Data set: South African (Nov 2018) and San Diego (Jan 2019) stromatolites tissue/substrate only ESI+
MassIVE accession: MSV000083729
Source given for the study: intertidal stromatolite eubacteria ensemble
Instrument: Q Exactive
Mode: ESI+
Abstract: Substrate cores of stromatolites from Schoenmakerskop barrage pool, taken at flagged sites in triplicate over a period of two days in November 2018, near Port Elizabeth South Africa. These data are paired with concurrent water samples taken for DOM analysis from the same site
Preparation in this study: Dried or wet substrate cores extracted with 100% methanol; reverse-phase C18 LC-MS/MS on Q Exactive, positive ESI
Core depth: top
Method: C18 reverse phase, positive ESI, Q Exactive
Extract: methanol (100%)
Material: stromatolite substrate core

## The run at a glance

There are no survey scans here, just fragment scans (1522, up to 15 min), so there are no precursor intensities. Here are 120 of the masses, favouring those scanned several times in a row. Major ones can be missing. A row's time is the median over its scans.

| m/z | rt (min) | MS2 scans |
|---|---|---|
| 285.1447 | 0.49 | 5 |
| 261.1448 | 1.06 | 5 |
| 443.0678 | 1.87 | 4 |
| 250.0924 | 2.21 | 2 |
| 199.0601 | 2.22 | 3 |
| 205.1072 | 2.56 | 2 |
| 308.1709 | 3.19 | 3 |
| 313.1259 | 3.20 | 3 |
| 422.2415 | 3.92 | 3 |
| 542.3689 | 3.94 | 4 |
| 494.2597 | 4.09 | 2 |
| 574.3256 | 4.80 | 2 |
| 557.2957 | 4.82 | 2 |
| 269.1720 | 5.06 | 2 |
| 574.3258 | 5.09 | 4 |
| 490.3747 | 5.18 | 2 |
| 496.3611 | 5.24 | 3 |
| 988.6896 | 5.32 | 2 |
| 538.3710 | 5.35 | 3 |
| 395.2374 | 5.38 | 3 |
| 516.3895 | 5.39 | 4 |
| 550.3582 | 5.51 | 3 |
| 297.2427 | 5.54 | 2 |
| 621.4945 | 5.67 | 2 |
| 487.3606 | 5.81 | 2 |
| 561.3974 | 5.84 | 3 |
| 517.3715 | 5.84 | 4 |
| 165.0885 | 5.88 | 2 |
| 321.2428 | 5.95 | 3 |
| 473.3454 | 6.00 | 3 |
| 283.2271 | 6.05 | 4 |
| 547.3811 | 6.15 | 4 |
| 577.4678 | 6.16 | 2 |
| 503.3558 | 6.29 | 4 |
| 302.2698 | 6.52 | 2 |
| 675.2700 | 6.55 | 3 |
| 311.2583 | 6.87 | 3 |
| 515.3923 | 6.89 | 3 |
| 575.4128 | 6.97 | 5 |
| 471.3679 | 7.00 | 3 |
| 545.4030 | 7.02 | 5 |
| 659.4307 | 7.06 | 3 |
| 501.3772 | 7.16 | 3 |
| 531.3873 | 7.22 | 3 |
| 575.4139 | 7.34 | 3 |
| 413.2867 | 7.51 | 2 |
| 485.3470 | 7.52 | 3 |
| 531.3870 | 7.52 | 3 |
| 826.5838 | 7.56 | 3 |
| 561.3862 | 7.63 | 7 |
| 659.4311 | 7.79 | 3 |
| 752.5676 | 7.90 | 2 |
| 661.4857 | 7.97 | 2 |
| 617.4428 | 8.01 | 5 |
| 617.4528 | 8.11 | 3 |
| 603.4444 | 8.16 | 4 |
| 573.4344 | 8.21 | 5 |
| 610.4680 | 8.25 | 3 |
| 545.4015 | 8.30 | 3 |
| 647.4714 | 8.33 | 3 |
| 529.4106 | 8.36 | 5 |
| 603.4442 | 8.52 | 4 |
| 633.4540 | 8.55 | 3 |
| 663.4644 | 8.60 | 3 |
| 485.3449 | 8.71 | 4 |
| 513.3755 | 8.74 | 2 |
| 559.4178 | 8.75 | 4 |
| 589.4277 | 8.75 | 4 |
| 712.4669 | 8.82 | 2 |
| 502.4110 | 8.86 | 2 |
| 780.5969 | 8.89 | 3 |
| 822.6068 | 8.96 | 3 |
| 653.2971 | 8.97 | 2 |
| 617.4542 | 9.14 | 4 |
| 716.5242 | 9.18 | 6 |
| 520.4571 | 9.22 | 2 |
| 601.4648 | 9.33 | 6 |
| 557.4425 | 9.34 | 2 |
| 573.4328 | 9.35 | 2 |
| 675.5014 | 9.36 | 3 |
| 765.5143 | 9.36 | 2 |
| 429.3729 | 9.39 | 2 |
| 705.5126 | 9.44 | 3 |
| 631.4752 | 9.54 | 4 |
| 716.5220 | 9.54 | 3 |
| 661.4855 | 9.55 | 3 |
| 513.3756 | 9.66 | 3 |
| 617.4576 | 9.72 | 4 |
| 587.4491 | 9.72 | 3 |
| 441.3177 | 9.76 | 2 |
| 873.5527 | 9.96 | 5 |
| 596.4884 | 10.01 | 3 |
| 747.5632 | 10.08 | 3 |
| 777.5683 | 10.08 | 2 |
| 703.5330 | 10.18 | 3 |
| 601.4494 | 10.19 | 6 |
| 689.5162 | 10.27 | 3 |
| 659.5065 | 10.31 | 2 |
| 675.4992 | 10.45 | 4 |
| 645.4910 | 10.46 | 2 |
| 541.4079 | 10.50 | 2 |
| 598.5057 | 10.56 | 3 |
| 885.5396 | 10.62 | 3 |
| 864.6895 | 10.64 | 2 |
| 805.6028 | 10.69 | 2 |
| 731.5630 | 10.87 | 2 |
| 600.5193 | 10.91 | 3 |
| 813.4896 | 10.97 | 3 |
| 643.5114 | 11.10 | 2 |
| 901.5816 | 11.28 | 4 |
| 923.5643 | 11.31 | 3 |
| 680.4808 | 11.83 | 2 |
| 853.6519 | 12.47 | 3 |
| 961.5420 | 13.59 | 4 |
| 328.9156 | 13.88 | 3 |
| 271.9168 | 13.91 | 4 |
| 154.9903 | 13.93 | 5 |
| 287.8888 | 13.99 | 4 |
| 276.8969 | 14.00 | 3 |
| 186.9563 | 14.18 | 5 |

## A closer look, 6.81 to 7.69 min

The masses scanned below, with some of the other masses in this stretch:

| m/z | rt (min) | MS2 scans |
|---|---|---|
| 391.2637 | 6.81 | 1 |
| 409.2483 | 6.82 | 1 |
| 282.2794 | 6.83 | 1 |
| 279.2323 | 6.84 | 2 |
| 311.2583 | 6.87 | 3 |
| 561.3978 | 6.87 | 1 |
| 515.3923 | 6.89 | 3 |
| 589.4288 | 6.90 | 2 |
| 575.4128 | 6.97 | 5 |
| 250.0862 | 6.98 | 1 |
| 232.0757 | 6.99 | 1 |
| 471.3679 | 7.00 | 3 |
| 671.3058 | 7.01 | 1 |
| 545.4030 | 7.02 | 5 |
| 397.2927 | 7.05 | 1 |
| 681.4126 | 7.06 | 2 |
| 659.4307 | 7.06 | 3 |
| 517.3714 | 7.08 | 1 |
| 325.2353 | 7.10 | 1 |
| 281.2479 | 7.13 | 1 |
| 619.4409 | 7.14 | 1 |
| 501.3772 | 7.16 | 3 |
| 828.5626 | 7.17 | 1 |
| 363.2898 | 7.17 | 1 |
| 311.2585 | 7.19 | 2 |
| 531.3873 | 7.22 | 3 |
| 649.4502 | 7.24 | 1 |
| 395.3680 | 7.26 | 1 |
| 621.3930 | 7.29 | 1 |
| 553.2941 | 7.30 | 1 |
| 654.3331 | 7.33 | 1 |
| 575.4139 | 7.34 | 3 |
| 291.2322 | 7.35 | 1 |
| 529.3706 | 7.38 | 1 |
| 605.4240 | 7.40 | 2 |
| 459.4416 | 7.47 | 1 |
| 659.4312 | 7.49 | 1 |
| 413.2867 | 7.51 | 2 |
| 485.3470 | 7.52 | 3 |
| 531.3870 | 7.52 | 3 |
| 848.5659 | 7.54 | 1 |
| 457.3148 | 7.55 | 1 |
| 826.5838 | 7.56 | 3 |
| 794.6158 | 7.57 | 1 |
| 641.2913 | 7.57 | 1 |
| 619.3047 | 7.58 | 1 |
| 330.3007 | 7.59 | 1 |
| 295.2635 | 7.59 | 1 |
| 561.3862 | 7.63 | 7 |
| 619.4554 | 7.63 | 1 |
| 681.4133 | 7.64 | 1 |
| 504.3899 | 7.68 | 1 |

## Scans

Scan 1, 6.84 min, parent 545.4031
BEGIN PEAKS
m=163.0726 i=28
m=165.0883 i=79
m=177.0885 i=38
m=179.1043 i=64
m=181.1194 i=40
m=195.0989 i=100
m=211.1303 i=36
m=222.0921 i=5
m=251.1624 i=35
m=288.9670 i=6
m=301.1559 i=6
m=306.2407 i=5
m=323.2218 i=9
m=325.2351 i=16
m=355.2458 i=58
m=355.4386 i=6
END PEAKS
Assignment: Likely formula C28H58O8 ([M+Na]+, ion C28H58NaO8+). Another ion of the same compound would help confirm this.
Peak assignments: 181.1194: C9H18NaO2+ | 211.1303: C10H20NaO3+ | 325.2351: C17H34NaO4+ | 355.2458: C18H36NaO5+ loss of C10H22O3

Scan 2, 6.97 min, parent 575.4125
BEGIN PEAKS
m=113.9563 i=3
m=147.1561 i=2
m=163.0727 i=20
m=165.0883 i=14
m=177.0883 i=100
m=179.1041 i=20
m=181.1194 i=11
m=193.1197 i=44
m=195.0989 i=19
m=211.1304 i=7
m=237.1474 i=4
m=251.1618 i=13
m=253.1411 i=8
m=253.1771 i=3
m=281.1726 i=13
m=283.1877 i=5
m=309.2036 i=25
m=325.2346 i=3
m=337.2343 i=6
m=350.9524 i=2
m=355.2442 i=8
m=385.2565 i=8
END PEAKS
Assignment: No confident formula. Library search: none.

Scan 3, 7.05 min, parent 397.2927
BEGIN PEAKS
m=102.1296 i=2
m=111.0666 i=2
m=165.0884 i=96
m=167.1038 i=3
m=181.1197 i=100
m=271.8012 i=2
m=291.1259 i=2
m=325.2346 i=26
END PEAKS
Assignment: No confident formula. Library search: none.

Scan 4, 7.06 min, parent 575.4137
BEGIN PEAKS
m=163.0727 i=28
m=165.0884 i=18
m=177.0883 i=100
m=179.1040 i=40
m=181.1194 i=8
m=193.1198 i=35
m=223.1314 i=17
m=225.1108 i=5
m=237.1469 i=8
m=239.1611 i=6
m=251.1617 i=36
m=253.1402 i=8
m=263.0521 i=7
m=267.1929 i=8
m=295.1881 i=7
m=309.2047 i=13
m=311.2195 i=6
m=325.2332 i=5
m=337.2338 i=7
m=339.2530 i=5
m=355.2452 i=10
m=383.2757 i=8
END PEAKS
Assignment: No confident formula. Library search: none.

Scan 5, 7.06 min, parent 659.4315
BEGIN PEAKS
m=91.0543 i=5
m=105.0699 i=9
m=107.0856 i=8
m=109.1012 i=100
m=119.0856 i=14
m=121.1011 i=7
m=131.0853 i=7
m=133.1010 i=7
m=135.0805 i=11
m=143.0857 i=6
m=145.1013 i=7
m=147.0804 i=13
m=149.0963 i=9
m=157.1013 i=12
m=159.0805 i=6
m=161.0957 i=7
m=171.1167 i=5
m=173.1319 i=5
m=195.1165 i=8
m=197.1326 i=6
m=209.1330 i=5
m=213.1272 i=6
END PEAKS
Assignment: Level 2: Fucoxanthin | C42H58O6 | [M+H]+ | CC(=O)OC1CC(C)(C)C(=C=CC(C)=CC=CC(C)=CC=CC=C(C)C=CC=C(C)C(=O)CC23OC2(C)CC(O)CC3(C)C)C(C)(O)C1.
Peak assignments: 105.0699: C8H9+ | 107.0856: C8H11+ | 109.1012: C8H13+ | 119.0856: C9H11+ | 121.1011: C9H13+ | 131.0853: C10H11+ | 133.1010: C10H13+ | 135.0805: C9H11O+ | 143.0857: C11H11+ | 145.1013: C11H13+ | 147.0804: C10H11O+ | 149.0963: C10H13O+ | 157.1013: C12H13+ | 159.0805: C11H11O+ | 161.0957: C11H13O+ | 171.1167: C13H15+ | 173.1319: C13H17+ | 195.1165: C15H15+ | 197.1326: C15H17+ | 209.1330: C16H17+ | 213.1272: C15H17O+

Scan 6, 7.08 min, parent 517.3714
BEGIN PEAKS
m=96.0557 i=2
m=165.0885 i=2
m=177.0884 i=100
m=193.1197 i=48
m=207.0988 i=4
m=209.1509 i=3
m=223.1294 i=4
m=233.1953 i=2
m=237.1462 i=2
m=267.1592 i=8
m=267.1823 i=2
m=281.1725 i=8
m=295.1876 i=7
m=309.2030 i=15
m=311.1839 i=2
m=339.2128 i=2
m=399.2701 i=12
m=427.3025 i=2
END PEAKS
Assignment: No confident formula. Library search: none.

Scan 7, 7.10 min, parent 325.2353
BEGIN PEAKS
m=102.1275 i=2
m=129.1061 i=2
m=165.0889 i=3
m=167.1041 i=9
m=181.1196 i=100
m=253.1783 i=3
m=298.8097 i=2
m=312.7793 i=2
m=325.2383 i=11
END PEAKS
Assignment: Candidate ion formulas, none certain: C17H34NaO4+, score 0.15. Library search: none.

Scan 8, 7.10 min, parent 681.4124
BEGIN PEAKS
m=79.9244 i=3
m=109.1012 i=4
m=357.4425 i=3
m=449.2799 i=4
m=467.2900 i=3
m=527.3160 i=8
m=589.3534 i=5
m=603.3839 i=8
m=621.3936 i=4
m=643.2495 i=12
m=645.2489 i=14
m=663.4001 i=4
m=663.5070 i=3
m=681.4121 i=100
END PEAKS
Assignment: Appears at about the same time as scan 5, and together they fit one molecule, C42H58O6, as [M+H]+ there and [M+Na]+ here. So this ion is probably C42H58NaO6+.
Peak assignments: 109.1012: C8H13+ | 449.2799: C31H38NaO+ | 467.2900: C31H40NaO2+ | 663.4001: C42H56NaO5+ loss of H2O | 681.4121: C42H58NaO6+ precursor

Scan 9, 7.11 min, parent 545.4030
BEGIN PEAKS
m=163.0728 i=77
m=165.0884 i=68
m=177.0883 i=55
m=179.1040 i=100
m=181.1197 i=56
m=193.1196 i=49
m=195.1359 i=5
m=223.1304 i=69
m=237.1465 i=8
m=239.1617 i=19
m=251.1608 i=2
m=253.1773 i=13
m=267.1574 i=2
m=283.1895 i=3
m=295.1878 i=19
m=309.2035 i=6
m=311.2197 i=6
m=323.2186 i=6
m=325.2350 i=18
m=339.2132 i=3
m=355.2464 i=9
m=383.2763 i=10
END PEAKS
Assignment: Candidate ion formulas, none certain: C28H58NaO8+, score 0.15. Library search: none.

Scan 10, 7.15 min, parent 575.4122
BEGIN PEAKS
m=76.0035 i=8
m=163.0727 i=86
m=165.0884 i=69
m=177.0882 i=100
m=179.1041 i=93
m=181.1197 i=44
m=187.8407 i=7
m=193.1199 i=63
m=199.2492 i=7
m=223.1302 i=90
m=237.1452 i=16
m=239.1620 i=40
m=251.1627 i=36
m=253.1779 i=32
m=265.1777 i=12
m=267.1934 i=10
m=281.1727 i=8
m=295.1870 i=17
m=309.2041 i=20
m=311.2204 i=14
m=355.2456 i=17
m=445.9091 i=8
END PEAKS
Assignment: No confident formula. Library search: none.

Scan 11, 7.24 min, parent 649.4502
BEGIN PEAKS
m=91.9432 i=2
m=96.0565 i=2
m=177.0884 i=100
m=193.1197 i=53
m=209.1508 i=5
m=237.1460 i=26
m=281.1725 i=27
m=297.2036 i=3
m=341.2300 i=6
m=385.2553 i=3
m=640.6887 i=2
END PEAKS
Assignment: Candidate ion formulas, none certain: C32H66NaO11+, score 0.15. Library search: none.

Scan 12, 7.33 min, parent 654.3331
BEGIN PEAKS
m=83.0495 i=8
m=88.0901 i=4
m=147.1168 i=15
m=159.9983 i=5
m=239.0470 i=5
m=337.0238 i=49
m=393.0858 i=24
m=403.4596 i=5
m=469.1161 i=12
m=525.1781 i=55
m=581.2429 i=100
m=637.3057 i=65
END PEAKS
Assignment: Tentatively CC(C)(C)c1ccc(OP2(=O)OCC3(CO2)COP(=O)(Oc2ccc(C(C)(C)C)cc2C(C)(C)C)OC3)c(C(C)(C)C)c1 (C33H50O8P2, [M+NH4]+).
Peak assignments: 83.0495: C5H7O+ | 147.1168: C11H15+ | 239.0470: C11H12O4P+ | 337.0238: C11H15O8P2+ | 393.0858: C15H23O8P2+ | 469.1161: C21H27O8P2+ loss of C12H27N | 525.1781: C25H35O8P2+ loss of C8H19N | 581.2429: C29H43O8P2+ loss of C4H11N | 637.3057: C33H51O8P2+ loss of NH3
Ranked candidates for C33H50O8P2 [M+NH4]+: CC(C)(C)c1ccc(OP2(=O)OCC3(CO2)COP(=O)(Oc2ccc(C(C)(C)C)cc2C(C)(C)C)OC3)c(C(C)(C)C)c1 (66%) | other (34%)

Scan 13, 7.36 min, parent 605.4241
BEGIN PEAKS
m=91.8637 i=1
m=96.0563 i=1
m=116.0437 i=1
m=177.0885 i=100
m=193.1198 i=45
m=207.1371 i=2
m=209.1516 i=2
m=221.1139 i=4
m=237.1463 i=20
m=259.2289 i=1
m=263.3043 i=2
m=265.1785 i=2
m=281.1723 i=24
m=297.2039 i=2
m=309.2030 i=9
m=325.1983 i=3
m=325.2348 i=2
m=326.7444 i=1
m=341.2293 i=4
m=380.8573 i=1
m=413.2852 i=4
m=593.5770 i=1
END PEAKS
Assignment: Candidate ion formulas, none certain: C30H62NaO10+, score 0.17. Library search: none.

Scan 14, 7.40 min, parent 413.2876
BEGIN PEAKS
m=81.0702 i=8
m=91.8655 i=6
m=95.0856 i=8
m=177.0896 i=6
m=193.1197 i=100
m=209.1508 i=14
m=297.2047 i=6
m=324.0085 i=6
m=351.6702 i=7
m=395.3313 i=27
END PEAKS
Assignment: By mass alone: 95.0856 C7H11+, 81.0702 C6H9+. Candidate ion formulas, none certain: C21H42NaO6+, score 0.13. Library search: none.

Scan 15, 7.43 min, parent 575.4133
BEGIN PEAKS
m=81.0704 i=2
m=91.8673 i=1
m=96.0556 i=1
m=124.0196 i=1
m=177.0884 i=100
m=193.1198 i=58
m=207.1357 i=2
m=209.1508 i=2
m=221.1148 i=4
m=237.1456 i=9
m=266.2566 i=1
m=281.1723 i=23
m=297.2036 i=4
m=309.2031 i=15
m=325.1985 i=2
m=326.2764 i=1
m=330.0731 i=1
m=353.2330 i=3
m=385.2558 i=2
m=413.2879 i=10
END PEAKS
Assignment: No confident formula. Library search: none.

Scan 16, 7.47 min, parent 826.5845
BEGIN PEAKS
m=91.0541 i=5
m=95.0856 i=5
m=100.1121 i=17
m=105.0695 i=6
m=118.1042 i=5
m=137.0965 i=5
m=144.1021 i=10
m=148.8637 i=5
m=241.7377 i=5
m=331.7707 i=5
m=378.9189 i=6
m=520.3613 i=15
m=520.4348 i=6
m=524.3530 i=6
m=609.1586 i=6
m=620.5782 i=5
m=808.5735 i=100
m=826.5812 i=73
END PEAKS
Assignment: Losses from the precursor: H2O to 808.5735. By mass alone: 144.1021 C7H14NO2+, 137.0965 C9H13O+, 105.0695 C8H9+, 100.1121 C6H14N+. No confident formula. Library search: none.

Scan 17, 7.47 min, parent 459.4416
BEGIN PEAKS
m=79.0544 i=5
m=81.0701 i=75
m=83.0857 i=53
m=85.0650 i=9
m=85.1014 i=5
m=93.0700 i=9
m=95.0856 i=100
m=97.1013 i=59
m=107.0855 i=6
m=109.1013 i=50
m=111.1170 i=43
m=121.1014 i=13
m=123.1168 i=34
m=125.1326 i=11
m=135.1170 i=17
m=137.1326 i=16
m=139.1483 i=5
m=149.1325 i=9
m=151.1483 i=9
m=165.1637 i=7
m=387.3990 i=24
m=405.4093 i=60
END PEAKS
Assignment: [M+H]+ of C28H58O4; a weak lead is octacosane-1,3,25,27-tetrol, CC(O)CC(O)CCCCCCCCCCCCCCCCCCCCCC(O)CCO or something close to it.
Peak assignments: 79.0544: C6H7+ | 81.0701: C6H9+ | 83.0857: C6H11+ | 85.0650: C5H9O+ | 85.1014: C6H13+ | 93.0700: C7H9+ | 95.0856: C7H11+ | 97.1013: C7H13+ | 107.0855: C8H11+ | 109.1013: C8H13+ | 111.1170: C8H15+ | 121.1014: C9H13+ | 123.1168: C9H15+ | 125.1326: C9H17+ | 135.1170: C10H15+ | 137.1326: C10H17+ | 139.1483: C10H19+ | 149.1325: C11H17+ | 151.1483: C11H19+ | 165.1637: C12H21+ | 387.3990: C28H51+ | 405.4093: C28H53O+ loss of 3 H2O
Ranked candidates for C28H58O4 [M+H]+: octacosane-1,3,25,27-tetrol, CC(O)CC(O)CCCCCCCCCCCCCCCCCCCCCC(O)CCO (29%) | OCCCC(O)CCCCCCCCCCCCCCCCCCCCCC(O)CCO (in silico) (3%) | other (68%)

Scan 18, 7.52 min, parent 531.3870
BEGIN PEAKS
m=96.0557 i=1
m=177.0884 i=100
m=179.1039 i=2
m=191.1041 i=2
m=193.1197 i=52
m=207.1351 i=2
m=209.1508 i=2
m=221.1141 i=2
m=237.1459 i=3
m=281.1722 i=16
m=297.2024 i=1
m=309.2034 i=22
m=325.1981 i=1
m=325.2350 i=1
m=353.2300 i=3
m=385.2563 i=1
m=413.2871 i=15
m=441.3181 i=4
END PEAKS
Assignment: No confident formula. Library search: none.

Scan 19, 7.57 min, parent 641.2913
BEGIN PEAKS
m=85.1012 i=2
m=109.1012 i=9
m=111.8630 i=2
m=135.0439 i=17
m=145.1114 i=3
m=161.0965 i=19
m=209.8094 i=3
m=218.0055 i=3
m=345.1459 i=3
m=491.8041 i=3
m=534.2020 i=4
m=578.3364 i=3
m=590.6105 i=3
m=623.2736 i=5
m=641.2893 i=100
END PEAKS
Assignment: By mass alone: 109.1012 C8H13+, 85.1012 C6H13+. Candidate ion formulas, none certain: C30H45N2O13+, score 0.09. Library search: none.

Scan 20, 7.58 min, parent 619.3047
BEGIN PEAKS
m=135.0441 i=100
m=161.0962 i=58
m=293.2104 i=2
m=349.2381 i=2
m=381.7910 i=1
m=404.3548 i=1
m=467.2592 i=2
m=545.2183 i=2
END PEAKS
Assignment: Best ion formula, uncertain: C40H43O6+.
Peak assignments: 135.0441: C8H7O2+ | 161.0962: C11H13O+
Ranked candidates for C40H42O6 [M+H]+: COc1ccc(C(=O)C(C(=O)c2ccc(C(C)(C)C)cc2)C(C(=O)c2ccc(OC)cc2)C(=O)c2cc(C(C)C)ccc2C)cc1 (27%) | other (73%)

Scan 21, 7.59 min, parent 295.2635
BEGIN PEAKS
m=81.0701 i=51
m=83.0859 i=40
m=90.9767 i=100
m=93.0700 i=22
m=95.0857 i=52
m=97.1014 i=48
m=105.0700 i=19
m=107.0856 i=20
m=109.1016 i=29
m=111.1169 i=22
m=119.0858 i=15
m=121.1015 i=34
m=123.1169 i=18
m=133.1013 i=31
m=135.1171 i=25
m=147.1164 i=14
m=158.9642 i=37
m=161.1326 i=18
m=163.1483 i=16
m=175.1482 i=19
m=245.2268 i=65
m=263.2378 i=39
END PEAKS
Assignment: The ion is C19H35O2+. Class: Fatty Acyls.
Peak assignments: 81.0701: C6H9+ | 83.0859: C6H11+ | 93.0700: C7H9+ | 95.0857: C7H11+ | 97.1014: C7H13+ loss of C12H22O2 | 105.0700: C8H9+ | 107.0856: C8H11+ loss of C11H24O2 | 109.1016: C8H13+ loss of C11H22O2 | 111.1169: C8H15+ loss of C11H20O2 | 119.0858: C9H11+ | 121.1015: C9H13+ loss of C10H22O2 | 123.1169: C9H15+ loss of C10H20O2 | 133.1013: C10H13+ | 135.1171: C10H15+ loss of C9H20O2 | 147.1164: C11H15+ | 161.1326: C12H17+ | 163.1483: C12H19+ loss of C7H16O2 | 245.2268: C18H29+ | 263.2378: C18H31O+ loss of CH4O

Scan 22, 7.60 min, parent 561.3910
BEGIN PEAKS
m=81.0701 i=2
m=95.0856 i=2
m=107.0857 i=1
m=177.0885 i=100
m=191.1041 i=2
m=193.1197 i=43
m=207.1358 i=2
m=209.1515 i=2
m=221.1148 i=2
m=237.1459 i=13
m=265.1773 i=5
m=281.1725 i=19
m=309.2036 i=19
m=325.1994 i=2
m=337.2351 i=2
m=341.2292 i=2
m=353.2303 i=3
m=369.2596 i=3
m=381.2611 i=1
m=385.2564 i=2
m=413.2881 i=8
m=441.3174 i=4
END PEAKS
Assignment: Candidate ion formulas, none certain: C27H58N2NaO6S+, score 0.10. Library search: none.

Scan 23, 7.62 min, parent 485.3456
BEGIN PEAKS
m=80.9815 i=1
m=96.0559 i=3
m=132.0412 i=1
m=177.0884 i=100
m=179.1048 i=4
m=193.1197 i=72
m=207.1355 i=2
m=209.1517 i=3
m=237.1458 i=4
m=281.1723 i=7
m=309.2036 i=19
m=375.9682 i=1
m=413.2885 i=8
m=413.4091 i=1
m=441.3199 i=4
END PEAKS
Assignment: Candidate ion formulas, none certain: C25H50NaO7+, score 0.36. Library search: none.

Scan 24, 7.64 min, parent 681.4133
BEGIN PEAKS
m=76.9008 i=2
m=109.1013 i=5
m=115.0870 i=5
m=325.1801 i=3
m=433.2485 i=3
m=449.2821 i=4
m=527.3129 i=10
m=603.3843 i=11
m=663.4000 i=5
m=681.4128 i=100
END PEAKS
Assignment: Tentatively Fucoxanthin, CC(=O)OC1CC(C)(C)C(=C=CC(C)=CC=CC(C)=CC=CC=C(C)C=CC=C(C)C(=O)CC23OC2(C)CC(O)CC3(C)C)C(C)(O)C1 (C42H58O6, [M+Na]+).
Peak assignments: 109.1013: C8H13+ | 325.1801: C21H25O3+ | 433.2485: C30H34NaO+ | 527.3129: C33H44NaO4+ loss of C9H14O2 | 663.4000: C42H56NaO5+ loss of H2O | 681.4128: C42H58NaO6+ precursor
Ranked candidates for C42H58O6 [M+Na]+: Fucoxanthin, CC(=O)OC1CC(C)(C)C(=C=CC(C)=CC=CC(C)=CC=CC=C(C)C=CC=C(C)C(=O)CC23OC2(C)CC(O)CC3(C)C)C(C)(O)C1 (57%) | CC(=O)OC1CC(C)(C)C(=CCC(C)=CC=CC(C)=CC=CC=C(C)C=CC=C(C)C(=O)CC23OC2(C)CC(O)CC32CC2)C(C)(O)C1 (7%) | CC(=O)OC1CC(C)(C)C(=CCC(C)=CC=CC(C)=CCCC=C(C)C=CC=C(C)C(=O)CC23OC2(C)CC(O)C2CC23C)C2(O)CC12 (6%) | CC(=O)OC1CC(C)(C)C(=CCC(C)=CC=CC(C)=CC=CC=C(C)C=CC=C(C)C(=O)CC23OC2(C)CC(O)C2CC23C)C(C)(O)C1 (5%) | other (25%)

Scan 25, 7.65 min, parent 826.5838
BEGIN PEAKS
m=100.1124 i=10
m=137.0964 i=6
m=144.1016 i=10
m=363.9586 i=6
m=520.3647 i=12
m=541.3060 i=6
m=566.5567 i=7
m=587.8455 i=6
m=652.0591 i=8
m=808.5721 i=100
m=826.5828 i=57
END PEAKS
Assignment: Losses from the precursor: H2O to 808.5721. By mass alone: 137.0964 C9H13O+, 100.1124 C6H14N+. No confident formula. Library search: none.

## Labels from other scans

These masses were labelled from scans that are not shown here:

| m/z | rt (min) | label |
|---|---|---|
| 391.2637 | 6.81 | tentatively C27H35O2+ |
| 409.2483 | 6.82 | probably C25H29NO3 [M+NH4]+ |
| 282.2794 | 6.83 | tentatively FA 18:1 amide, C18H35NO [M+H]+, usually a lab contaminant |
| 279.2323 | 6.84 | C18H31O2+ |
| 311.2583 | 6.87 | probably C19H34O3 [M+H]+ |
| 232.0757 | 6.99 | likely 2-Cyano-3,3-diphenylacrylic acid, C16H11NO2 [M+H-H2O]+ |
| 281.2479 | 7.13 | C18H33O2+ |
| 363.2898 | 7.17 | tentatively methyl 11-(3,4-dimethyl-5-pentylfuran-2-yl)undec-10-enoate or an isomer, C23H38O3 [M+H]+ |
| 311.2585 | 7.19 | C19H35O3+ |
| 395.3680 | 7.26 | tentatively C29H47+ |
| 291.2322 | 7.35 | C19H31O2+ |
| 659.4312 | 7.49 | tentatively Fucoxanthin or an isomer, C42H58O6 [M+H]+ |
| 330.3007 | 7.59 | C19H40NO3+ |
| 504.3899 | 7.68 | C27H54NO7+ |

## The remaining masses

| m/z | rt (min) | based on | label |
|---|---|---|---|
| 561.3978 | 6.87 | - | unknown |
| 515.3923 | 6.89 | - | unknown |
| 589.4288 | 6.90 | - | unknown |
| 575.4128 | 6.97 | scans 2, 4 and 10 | unknown |
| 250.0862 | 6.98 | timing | probably [M+H]+ of the molecule that gives 232.0757 (likely 2-Cyano-3,3-diphenylacrylic acid) |
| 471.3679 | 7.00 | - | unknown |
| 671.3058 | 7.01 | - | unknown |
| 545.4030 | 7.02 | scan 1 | probably C28H58O8 [M+Na]+ |
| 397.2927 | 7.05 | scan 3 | unknown |
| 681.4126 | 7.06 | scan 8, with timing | probably [M+Na]+ of the molecule that gives 659.4307 (putatively Fucoxanthin) |
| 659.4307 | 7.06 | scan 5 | putatively Fucoxanthin, C42H58O6 [M+H]+ |
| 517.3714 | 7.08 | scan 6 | unknown |
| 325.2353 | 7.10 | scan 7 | unknown |
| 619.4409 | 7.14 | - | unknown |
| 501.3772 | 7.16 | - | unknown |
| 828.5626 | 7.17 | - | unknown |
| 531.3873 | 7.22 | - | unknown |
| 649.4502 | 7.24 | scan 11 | unknown |
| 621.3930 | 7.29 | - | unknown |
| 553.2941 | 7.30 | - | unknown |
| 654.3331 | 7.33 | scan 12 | tentatively CC(C)(C)c1ccc(OP2(=O)OCC3(CO2)COP(=O)(Oc2ccc(C(C)(C)C)cc2C(C)(C)C)OC3)c(C(C)(C)C)c1, C33H50O8P2 [M+NH4]+, usually a lab contaminant |
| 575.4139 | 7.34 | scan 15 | unknown |
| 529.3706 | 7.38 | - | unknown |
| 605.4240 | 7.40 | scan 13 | unknown |
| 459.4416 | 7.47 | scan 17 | tentatively octacosane-1,3,25,27-tetrol or an isomer, C28H58O4 [M+H]+ |
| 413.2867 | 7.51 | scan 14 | unknown |
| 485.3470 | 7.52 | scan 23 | unknown |
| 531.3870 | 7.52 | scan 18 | unknown |
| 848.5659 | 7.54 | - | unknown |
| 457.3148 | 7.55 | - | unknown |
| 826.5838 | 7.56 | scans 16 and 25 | unknown |
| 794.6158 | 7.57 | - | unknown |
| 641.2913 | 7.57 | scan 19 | unknown |
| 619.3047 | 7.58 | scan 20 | tentatively C40H43O6+ |
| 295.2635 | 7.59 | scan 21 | C19H35O2+ |
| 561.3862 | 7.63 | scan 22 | unknown |
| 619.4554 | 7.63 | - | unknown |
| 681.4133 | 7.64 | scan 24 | tentatively Fucoxanthin, C42H58O6 [M+Na]+ |

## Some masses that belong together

- At 6.99 min, 2 masses probably come from one molecule, likely 2-Cyano-3,3-diphenylacrylic acid (C16H11NO2): 232.0757 [M+H-H2O]+ and 250.0862 [M+H]+.
- At 7.06 min, 2 masses probably come from one molecule, putatively Fucoxanthin (C42H58O6): 659.4307 [M+H]+ and 681.4126 [M+Na]+.